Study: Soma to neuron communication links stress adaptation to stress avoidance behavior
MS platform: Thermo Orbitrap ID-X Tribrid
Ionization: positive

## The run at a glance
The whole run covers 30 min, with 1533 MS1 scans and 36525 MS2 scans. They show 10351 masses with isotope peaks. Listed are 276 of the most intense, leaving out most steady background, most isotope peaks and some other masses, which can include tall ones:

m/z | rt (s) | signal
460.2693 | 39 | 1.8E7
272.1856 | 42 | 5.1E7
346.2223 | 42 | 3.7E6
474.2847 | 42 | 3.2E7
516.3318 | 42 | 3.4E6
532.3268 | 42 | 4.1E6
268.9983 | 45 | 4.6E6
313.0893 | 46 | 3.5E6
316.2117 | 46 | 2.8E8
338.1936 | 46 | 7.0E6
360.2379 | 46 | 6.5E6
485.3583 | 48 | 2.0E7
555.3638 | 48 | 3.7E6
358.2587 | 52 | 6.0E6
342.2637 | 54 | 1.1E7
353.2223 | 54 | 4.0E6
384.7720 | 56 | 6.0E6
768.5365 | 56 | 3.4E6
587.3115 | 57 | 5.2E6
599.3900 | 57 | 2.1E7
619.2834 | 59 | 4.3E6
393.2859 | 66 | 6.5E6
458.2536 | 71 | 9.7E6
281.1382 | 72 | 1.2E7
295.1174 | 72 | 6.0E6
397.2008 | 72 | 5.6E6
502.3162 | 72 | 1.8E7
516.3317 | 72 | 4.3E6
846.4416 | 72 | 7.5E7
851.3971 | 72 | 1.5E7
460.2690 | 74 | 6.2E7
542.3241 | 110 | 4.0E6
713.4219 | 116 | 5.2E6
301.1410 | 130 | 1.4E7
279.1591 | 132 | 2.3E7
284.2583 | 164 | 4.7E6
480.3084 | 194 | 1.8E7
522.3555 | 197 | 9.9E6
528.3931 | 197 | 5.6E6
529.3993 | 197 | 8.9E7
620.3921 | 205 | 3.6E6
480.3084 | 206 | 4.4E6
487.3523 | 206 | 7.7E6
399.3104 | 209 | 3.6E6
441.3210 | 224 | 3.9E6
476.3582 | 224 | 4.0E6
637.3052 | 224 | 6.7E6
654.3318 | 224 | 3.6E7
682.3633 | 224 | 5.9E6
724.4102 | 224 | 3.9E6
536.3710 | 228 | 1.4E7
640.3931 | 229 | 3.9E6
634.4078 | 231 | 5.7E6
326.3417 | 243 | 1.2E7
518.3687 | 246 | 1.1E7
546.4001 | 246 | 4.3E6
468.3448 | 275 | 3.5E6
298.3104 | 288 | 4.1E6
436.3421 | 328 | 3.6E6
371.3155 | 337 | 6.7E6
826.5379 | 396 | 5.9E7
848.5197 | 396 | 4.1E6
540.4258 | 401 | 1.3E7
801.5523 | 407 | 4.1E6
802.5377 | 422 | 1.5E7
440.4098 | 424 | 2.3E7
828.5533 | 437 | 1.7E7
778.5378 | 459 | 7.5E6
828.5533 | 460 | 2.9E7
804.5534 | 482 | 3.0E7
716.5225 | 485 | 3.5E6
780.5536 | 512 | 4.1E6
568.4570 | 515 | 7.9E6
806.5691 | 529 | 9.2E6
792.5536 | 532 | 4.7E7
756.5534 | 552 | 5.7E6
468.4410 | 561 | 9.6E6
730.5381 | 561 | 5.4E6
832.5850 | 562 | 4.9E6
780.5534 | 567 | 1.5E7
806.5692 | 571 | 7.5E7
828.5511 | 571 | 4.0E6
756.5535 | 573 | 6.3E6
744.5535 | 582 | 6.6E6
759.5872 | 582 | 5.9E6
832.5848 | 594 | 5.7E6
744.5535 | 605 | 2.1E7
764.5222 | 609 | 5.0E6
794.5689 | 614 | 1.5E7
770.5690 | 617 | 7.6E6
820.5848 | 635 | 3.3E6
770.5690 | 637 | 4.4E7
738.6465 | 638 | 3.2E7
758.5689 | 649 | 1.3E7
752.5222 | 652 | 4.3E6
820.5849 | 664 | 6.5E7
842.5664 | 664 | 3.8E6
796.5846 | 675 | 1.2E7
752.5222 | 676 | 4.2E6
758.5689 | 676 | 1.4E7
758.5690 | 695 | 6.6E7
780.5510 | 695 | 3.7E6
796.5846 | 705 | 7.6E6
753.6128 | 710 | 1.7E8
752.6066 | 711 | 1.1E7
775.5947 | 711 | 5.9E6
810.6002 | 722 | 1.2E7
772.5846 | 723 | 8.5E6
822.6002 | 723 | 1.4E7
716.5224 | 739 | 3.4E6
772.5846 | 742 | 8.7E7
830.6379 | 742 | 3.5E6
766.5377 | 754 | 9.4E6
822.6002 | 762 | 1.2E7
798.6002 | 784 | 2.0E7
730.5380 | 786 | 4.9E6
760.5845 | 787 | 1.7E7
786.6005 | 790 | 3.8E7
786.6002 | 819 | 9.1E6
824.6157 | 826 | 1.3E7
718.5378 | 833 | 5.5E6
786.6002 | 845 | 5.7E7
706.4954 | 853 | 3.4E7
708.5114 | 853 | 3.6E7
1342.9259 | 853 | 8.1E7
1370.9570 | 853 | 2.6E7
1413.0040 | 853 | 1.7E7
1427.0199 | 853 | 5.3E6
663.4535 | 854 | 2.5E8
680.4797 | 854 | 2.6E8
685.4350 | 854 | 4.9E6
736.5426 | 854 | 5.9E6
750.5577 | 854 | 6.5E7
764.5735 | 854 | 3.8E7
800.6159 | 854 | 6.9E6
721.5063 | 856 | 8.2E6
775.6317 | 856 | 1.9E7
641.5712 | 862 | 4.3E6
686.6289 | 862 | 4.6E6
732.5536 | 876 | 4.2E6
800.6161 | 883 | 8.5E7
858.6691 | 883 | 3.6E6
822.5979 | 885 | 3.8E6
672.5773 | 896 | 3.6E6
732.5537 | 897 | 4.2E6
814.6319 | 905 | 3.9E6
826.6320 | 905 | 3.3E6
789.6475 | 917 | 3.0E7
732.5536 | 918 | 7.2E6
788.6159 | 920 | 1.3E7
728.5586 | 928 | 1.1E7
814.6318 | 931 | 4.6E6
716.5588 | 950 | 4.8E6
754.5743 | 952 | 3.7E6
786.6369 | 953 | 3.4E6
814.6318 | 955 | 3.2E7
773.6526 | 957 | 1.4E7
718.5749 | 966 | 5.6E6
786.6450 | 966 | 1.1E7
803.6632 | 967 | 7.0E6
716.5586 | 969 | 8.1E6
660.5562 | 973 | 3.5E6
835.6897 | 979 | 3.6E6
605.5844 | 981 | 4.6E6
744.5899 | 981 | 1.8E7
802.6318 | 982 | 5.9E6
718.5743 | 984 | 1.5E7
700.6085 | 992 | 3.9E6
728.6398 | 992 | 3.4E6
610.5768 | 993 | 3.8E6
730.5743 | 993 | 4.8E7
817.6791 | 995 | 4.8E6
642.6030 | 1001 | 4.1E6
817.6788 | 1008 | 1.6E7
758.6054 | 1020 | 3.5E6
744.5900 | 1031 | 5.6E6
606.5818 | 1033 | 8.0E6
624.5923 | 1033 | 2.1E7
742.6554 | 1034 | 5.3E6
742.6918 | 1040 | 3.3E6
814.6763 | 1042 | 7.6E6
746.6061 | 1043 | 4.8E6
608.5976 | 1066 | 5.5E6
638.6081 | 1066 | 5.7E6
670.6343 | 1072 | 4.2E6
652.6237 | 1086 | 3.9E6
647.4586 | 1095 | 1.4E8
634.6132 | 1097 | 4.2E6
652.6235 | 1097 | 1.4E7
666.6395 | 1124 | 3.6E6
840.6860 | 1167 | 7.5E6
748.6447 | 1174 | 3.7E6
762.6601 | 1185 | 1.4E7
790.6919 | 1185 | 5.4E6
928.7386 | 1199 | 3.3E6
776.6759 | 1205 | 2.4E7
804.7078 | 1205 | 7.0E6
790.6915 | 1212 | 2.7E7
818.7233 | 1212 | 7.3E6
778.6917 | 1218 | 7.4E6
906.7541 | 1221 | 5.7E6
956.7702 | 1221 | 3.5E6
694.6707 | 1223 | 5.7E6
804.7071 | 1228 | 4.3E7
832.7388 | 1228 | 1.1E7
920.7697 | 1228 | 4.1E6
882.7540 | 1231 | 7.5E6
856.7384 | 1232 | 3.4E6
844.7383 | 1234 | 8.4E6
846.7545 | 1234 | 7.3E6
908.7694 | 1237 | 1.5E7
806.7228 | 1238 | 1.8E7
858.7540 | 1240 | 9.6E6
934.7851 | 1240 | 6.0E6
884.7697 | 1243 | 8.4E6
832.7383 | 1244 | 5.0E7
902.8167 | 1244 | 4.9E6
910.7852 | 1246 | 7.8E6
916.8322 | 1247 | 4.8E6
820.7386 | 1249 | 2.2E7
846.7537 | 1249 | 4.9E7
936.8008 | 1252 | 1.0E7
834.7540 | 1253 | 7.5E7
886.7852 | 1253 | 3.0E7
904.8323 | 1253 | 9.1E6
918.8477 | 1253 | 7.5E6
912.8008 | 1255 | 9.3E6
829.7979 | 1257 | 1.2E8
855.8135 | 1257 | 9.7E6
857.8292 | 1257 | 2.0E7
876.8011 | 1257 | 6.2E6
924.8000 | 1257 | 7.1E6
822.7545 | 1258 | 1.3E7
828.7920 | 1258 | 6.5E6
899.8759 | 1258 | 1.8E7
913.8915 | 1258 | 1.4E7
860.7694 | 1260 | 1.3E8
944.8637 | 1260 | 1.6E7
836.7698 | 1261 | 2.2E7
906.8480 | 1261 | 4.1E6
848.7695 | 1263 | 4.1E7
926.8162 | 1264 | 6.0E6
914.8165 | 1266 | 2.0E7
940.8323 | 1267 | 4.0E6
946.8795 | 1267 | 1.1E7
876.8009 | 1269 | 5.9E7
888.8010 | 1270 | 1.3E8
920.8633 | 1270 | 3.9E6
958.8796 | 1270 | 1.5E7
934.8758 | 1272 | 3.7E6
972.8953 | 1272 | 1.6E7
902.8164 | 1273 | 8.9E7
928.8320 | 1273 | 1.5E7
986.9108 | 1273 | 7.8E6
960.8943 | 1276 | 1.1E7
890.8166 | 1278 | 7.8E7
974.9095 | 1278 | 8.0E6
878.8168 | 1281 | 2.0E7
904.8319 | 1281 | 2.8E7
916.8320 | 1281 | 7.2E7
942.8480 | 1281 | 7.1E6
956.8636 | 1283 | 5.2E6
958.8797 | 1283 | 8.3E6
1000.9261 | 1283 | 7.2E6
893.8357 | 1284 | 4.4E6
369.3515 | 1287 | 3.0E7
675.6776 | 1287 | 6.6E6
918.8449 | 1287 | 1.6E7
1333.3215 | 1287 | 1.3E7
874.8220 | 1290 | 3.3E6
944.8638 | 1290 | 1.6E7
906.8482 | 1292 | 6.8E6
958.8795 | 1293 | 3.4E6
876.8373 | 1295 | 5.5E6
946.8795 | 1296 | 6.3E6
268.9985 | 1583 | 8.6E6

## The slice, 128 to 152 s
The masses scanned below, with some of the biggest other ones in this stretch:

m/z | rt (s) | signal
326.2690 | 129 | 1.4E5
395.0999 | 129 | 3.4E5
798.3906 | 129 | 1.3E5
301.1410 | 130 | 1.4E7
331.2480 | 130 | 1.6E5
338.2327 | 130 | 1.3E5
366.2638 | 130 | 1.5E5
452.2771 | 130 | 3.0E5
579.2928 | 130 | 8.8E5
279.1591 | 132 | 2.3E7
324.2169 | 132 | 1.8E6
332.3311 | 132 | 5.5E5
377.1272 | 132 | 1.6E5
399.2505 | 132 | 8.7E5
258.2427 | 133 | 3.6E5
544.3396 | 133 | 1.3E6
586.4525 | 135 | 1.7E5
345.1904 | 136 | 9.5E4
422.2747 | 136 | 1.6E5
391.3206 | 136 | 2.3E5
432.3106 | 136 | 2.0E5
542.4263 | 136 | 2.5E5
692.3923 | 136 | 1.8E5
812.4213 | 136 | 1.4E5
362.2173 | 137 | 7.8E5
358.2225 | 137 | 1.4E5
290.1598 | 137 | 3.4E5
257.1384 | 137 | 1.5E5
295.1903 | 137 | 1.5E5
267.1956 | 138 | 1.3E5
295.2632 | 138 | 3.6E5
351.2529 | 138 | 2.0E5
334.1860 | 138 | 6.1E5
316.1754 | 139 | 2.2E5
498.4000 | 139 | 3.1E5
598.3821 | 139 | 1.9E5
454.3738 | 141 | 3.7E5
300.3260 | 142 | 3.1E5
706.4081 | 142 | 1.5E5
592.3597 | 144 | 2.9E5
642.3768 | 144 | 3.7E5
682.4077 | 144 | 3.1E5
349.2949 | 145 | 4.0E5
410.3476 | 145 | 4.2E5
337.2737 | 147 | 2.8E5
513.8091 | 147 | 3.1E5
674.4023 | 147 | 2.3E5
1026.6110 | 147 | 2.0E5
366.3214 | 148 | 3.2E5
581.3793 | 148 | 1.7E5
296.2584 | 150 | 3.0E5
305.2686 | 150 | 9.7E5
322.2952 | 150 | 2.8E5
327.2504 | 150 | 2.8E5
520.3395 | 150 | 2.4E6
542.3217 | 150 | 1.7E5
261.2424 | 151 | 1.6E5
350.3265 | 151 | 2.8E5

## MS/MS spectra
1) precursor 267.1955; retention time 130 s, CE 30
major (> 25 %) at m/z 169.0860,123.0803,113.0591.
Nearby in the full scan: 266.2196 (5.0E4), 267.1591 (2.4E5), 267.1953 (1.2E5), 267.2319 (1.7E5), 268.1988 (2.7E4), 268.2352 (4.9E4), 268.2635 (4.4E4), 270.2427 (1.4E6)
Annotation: Ion formula C16H27O3+; adduct and structure open.
Annotated peaks: 113.0591 C6H9O2+; 123.0803 C8H11O+; 169.0860 C9H13O3+ loss of C7H14
Candidates for C16H26O3 [M+H]+, with the chance of each: 4-hydroxy-6-undecylpyran-2-one, CCCCCCCCCCCc1cc(O)cc(=O)o1, p=17%; 4-hydroxy-6-(2-methyldecyl)-pyran-2-one, CCCCCCCCC(C)Cc1cc(O)cc(=O)o1, p=7%; CCC(=O)C(C)C1=C(C)C(=O)C(C)C(C(C)CC)O1 (in silico), p=3%; other, p=73%

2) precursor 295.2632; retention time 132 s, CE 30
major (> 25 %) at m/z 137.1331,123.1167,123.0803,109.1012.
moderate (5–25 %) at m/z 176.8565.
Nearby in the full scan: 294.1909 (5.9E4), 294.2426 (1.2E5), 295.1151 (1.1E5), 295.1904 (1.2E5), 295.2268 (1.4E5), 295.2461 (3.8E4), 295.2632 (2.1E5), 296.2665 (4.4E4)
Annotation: Ion formula C19H35O2+; adduct and structure open.
Annotated peaks: 109.1012 C8H13+; 123.0803 C8H11O+; 123.1167 C9H15+; 137.1331 C10H17+

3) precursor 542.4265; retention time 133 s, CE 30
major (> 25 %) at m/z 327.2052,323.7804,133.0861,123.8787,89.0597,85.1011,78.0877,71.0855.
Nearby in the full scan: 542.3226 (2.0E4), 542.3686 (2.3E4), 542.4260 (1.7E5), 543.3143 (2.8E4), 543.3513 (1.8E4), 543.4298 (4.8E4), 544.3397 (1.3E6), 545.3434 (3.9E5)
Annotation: [M+NH4]+ of C27H56O9; a weak lead is CCCCCCCCCCCOCCOCCOCCOCCOCCOCCOCCOCCO or something close to it. Likely class: Organooxygen compounds.
Annotated peaks: 71.0855 C5H11+; 85.1011 C6H13+; 89.0597 C4H9O2+; 133.0861 C6H13O3+

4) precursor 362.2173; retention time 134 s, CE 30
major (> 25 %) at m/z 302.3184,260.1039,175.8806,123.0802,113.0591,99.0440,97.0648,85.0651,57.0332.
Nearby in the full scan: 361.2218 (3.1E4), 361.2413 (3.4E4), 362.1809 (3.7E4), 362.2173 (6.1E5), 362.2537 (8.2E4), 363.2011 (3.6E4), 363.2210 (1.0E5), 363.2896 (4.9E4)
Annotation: Tentative composition C17H32NO7+.
Annotated peaks: 57.0332 C3H5O+; 85.0651 C5H9O+; 97.0648 C6H9O+; 99.0440 C5H7O2+; 113.0591 C6H9O2+; 123.0802 C8H11O+
Candidates for C17H28O7 [M+NH4]+, with the chance of each: [6-oxo-6-(2-prop-2-enoyloxyethoxy)hexyl] 6-hydroxyhexanoate, C=CC(=O)OCCOC(=O)CCCCCOC(=O)CCCCCO, p=15%; other, p=85%

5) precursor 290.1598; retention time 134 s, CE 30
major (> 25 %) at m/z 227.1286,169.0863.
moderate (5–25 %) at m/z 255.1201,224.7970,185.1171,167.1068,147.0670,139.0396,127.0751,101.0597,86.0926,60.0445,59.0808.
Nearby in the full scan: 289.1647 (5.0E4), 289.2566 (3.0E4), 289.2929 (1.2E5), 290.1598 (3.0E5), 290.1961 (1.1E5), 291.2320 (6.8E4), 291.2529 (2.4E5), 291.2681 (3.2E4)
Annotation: Likely formula C13H20O6 ([M+NH4]+, ion C13H24NO6+).
Annotated peaks: 101.0597 C5H9O2+; 127.0751 C7H11O2+; 139.0396 C7H7O3+; 167.1068 C10H15O2+; 169.0863 C9H13O3+; 185.1171 C10H17O3+

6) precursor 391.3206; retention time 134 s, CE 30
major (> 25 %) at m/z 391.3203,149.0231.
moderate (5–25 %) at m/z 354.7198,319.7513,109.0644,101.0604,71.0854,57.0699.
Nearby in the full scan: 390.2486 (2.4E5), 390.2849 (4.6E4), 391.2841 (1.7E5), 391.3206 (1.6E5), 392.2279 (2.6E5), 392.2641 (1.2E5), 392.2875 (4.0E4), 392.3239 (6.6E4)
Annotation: Ion formula C25H43O3+; adduct and structure open. This scan alone may not settle the call. The spectrum may be mixed.

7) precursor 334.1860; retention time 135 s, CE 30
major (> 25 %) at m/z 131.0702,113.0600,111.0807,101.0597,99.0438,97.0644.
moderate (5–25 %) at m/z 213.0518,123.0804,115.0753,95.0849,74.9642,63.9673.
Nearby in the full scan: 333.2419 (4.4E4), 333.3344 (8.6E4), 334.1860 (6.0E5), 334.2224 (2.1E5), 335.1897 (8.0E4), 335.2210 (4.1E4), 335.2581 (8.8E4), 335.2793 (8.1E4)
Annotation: Ion formula C15H28NO7+; adduct and structure open.
Annotated peaks: 95.0849 C7H11+; 97.0644 C6H9O+; 99.0438 C5H7O2+; 101.0597 C5H9O2+; 111.0807 C7H11O+; 113.0600 C6H9O2+; 115.0753 C6H11O2+; 123.0804 C8H11O+; 131.0702 C6H11O3+

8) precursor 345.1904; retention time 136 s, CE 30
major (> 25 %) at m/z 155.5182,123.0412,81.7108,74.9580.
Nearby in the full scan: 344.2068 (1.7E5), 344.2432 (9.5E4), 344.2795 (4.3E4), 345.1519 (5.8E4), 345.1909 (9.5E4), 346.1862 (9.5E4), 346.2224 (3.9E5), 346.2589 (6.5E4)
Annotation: Tentative composition C17H29O7+. This ion alone may not settle the call. Some main peaks are unassigned, so the spectrum may be mixed. The spectrum may be mixed.

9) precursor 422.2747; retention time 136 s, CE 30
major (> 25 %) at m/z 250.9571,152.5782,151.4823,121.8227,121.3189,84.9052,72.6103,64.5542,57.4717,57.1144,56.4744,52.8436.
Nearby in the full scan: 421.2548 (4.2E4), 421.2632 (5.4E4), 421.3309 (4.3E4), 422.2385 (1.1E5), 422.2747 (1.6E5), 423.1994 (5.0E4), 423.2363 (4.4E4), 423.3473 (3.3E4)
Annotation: Tentative composition C20H40NO8+. This ion alone may not settle the call. Some main peaks are unassigned, so the spectrum may be mixed.

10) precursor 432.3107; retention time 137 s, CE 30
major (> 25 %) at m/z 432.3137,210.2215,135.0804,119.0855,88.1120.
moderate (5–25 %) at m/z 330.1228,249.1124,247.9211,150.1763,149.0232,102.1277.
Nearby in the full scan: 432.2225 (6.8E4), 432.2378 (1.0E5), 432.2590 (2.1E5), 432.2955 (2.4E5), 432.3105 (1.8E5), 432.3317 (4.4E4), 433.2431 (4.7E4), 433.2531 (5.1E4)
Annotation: Candidate ion formulas, none certain: C26H42NO4+ 0.86. If C26H42NO4+: fragment formulas: 249.1124 C14H17O4+, 210.2215 C14H28N+, 149.0232 C8H5O3+, 135.0804 C9H11O+, 119.0855 C9H11+, 102.1277 C6H16N+, 88.1120 C5H14N+. The spectrum may be mixed.

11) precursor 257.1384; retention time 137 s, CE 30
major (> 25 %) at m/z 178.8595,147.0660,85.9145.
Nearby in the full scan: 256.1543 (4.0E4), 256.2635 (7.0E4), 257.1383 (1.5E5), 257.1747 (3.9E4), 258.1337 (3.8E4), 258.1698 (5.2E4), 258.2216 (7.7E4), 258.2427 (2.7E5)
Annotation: Tentative composition C13H21O5+. This ion alone may not settle the call.

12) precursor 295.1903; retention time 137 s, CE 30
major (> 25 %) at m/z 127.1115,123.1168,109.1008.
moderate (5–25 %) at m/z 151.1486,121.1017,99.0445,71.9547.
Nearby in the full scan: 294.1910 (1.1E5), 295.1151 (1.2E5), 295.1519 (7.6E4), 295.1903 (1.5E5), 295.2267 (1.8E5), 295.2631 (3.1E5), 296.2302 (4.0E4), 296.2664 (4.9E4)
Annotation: Ion formula C17H27O4+; adduct and structure open.
Annotated peaks: 99.0445 C5H7O2+; 109.1008 C8H13+; 121.1017 C9H13+; 123.1168 C9H15+; 127.1115 C8H15O+; 151.1486 C11H19+

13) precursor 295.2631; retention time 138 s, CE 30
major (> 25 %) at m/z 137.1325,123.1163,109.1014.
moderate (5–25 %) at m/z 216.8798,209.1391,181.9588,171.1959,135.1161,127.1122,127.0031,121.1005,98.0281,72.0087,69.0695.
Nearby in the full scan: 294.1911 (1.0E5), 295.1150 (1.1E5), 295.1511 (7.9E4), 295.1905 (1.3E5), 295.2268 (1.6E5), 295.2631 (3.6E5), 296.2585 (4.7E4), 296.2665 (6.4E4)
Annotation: Ion formula C19H35O2+; adduct and structure open.
Annotated peaks: 69.0695 C5H9+; 109.1014 C8H13+; 121.1005 C9H13+; 123.1163 C9H15+; 127.1122 C8H15O+; 135.1161 C10H15+; 137.1325 C10H17+
Candidates for C19H34O2 [M+H]+, with the chance of each: methyl (2E,4E,6S)-4,6-dimethylhexadeca-2,4-dienoate, CCCCCCCCCCC(C)C=C(C)C=CC(=O)OC, p=11%; CC(CCC1C(C)CCC2C(C)(C)CCCC12C)OC=O, p=6%; other, p=83%

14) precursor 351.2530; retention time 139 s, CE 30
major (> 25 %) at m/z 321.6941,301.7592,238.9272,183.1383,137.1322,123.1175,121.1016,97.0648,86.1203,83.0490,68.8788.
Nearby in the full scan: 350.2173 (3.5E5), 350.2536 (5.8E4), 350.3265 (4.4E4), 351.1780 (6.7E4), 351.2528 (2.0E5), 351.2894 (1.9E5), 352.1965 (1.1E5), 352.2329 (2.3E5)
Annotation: Tentative composition C21H35O4+. The spectrum may be mixed.
Annotated peaks: 83.0490 C5H7O+; 97.0648 C6H9O+; 121.1016 C9H13+; 123.1175 C9H15+; 137.1322 C10H17+; 183.1383 C11H19O2+

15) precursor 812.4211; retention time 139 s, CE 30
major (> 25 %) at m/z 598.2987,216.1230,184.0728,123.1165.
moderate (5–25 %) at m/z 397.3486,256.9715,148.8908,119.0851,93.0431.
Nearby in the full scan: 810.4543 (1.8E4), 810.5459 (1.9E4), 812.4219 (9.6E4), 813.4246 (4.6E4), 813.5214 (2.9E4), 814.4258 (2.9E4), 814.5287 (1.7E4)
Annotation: Low-mass fragments fit 123.1165 C9H15+, 119.0851 C9H11+.

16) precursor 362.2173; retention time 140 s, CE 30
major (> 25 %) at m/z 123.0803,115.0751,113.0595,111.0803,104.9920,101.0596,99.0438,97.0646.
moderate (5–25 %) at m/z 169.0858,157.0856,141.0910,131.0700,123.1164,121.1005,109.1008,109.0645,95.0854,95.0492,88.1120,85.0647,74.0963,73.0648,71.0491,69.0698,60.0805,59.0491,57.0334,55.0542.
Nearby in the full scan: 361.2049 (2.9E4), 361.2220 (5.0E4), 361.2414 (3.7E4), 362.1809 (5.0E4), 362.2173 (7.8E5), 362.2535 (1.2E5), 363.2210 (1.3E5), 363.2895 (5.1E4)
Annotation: Ion formula C17H32NO7+; adduct and structure open.
Annotated peaks: 55.0542 C4H7+; 57.0334 C3H5O+; 59.0491 C3H7O+; 69.0698 C5H9+; 71.0491 C4H7O+; 73.0648 C4H9O+; 85.0647 C5H9O+; 95.0492 C6H7O+; 95.0854 C7H11+; 97.0646 C6H9O+; 99.0438 C5H7O2+; 101.0596 C5H9O2+; 109.0645 C7H9O+; 109.1008 C8H13+; 111.0803 C7H11O+; 113.0595 C6H9O2+; 115.0751 C6H11O2+; 121.1005 C9H13+; 123.0803 C8H11O+; 123.1164 C9H15+; 131.0700 C6H11O3+; 141.0910 C8H13O2+; 157.0856 C8H13O3+; 169.0858 C9H13O3+

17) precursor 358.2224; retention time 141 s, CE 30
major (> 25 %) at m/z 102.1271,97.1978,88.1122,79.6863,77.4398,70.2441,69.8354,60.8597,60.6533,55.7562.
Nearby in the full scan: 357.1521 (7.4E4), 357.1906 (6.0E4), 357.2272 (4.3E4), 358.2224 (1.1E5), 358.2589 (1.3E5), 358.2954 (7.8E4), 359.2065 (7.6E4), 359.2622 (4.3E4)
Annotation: Tentative composition C18H32NO6+. This ion alone may not settle the call. Some main peaks are unassigned, so the spectrum may be mixed. The spectrum may be mixed.

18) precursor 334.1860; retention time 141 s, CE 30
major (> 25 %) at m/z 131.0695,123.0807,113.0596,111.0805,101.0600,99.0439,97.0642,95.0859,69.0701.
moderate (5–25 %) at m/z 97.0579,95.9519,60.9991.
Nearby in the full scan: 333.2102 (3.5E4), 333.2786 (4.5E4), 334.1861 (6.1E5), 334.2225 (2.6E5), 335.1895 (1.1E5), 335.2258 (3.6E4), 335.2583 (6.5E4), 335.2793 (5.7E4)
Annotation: Ion formula C15H28NO7+; adduct and structure open.
Annotated peaks: 69.0701 C5H9+; 95.0859 C7H11+; 97.0642 C6H9O+; 99.0439 C5H7O2+; 101.0600 C5H9O2+; 111.0805 C7H11O+; 113.0596 C6H9O2+; 123.0807 C8H11O+; 131.0695 C6H11O3+

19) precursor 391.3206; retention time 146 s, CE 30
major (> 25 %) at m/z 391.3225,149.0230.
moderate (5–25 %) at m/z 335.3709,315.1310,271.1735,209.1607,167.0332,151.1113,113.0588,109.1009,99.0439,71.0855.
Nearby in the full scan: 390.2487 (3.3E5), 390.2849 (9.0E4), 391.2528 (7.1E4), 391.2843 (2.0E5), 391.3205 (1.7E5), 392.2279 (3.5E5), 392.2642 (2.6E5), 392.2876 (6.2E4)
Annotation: Ion formula C25H43O3+; adduct and structure open. The spectrum may be mixed.

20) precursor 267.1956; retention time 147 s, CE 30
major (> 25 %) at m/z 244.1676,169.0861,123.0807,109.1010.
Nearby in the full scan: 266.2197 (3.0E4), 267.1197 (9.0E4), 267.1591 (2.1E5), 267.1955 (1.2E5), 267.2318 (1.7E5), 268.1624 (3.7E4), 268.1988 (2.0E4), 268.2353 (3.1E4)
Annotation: Ion formula C16H27O3+; adduct and structure open.
Annotated peaks: 109.1010 C8H13+; 123.0807 C8H11O+; 169.0861 C9H13O3+ loss of C7H14
Candidates for C16H26O3 [M+H]+, with the chance of each: 4-hydroxy-6-undecylpyran-2-one, CCCCCCCCCCCc1cc(O)cc(=O)o1, p=26%; Fupyrone A, CCC(C)CC(C)CC(C)c1cc(O)c(C)c(=O)o1, p=4%; CC(=O)OC(C)CCC1=C(C)C(=O)CC(C)C1(C)C, p=3%; other, p=67%

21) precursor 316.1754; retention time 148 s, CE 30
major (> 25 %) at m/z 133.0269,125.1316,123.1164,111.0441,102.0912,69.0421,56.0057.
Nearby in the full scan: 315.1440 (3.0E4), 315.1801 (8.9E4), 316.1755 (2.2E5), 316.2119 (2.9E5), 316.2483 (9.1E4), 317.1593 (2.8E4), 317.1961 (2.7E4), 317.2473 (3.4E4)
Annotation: Tentative composition C15H26NO6+. This scan alone may not settle the call. The spectrum may be mixed.
Annotated peaks: 102.0912 C5H12NO+; 111.0441 C6H7O2+; 123.1164 C9H15+; 125.1316 C9H17+

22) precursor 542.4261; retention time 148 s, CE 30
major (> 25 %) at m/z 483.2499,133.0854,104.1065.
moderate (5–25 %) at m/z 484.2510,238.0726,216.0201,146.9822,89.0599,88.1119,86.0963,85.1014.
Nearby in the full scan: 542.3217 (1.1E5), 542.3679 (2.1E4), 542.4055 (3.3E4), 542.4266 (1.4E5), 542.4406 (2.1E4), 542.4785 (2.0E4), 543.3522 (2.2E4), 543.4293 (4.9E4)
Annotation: Ion formula C27H60NO9+; adduct and structure open. Likely class: Organooxygen compounds. This scan alone may not settle the call. The spectrum may be mixed.
Annotated peaks: 85.1014 C6H13+; 89.0599 C4H9O2+; 133.0854 C6H13O3+

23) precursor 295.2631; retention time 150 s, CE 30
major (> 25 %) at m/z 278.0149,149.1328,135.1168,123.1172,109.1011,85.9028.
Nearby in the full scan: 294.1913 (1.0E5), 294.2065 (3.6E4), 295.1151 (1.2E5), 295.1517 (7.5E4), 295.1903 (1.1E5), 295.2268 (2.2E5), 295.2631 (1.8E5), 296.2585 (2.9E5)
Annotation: Ion formula C19H35O2+; adduct and structure open.
Annotated peaks: 109.1011 C8H13+; 123.1172 C9H15+; 135.1168 C10H15+; 149.1328 C11H17+

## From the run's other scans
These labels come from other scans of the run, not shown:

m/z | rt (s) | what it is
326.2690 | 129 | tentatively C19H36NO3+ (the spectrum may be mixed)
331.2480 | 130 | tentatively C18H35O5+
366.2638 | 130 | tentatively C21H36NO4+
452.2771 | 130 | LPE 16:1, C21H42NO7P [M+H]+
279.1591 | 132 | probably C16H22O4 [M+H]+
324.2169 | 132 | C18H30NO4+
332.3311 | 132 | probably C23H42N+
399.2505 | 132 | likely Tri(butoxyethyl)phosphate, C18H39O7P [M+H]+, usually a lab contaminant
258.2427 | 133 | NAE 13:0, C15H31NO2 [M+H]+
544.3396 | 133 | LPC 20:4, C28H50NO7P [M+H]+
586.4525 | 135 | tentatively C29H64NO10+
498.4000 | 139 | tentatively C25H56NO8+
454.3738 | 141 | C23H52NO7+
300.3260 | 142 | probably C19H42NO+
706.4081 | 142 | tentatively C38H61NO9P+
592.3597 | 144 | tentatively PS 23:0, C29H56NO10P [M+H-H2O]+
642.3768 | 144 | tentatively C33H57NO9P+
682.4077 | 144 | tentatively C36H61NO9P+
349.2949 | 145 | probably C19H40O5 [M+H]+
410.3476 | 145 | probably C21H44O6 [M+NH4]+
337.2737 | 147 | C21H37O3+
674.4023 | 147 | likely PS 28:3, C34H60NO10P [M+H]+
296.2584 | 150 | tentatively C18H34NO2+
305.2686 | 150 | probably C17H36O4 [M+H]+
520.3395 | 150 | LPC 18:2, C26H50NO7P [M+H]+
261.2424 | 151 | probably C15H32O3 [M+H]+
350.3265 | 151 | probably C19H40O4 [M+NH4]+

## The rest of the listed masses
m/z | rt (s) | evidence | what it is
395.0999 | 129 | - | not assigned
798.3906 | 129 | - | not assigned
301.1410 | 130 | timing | probably [M+Na]+ of the molecule that gives 279.1591 (C16H22O4)
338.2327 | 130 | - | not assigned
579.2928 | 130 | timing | probably [2M+Na]+ of the molecule that gives 279.1591 (C16H22O4)
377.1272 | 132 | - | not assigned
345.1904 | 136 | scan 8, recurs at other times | tentatively C17H29O7+ (the spectrum may be mixed) (perhaps background, or a peak's tail)
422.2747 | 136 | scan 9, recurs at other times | tentatively C20H40NO8+ (the spectrum may be mixed) (perhaps background, or a peak's tail)
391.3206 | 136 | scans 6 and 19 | probably C25H43O3+ (the spectrum may be mixed)
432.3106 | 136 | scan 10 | not assigned
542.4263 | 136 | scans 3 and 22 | tentatively CCCCCCCCCCCOCCOCCOCCOCCOCCOCCOCCOCCO or an isomer, C27H56O9 [M+NH4]+, usually a lab contaminant
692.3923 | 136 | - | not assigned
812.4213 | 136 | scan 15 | not assigned
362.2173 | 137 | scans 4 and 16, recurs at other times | tentatively C17H32NO7+ (perhaps background, or a peak's tail)
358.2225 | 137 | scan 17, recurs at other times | tentatively C18H32NO6+ (the spectrum may be mixed) (perhaps background, or a peak's tail)
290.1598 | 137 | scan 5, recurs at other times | probably C13H20O6 [M+NH4]+ (perhaps background, or a peak's tail)
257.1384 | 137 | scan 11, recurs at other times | tentatively C13H21O5+ (perhaps background, or a peak's tail)
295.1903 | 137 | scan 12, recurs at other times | C17H27O4+ (perhaps background, or a peak's tail)
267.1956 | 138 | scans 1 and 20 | C16H27O3+
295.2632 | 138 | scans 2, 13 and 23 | C19H35O2+
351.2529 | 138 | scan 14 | tentatively C21H35O4+ (the spectrum may be mixed)
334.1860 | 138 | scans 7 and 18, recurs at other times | C15H28NO7+ (perhaps background, or a peak's tail)
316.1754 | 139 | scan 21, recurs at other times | tentatively C15H26NO6+ (the spectrum may be mixed) (perhaps background, or a peak's tail)
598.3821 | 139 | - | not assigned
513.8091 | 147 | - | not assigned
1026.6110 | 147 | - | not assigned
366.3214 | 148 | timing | probably [M+NH4]+ of the molecule that gives 349.2949 (C19H40O5)
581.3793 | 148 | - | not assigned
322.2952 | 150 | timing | probably [M+NH4]+ of the molecule that gives 305.2686 (C17H36O4)
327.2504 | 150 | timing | probably [M+Na]+ of the molecule that gives 305.2686 (C17H36O4)
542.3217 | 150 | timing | probably [M+Na]+ of the molecule that gives 520.3395 (LPC 18:2)

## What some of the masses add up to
- At 132 s, 3 masses probably come from one molecule, C16H22O4: 279.1591 [M+H]+, 301.1410 [M+Na]+ and 579.2928 [2M+Na]+.
- At 145 s, 2 masses probably come from one molecule, C19H40O5: 349.2949 [M+H]+ and 366.3214 [M+NH4]+.
- At 150 s, 2 masses probably come from one molecule, LPC 18:2 (C26H50NO7P): 520.3395 [M+H]+ and 542.3217 [M+Na]+.
- At 150 s, 3 masses probably come from one molecule, C17H36O4: 305.2686 [M+H]+, 327.2504 [M+Na]+ and 322.2952 [M+NH4]+.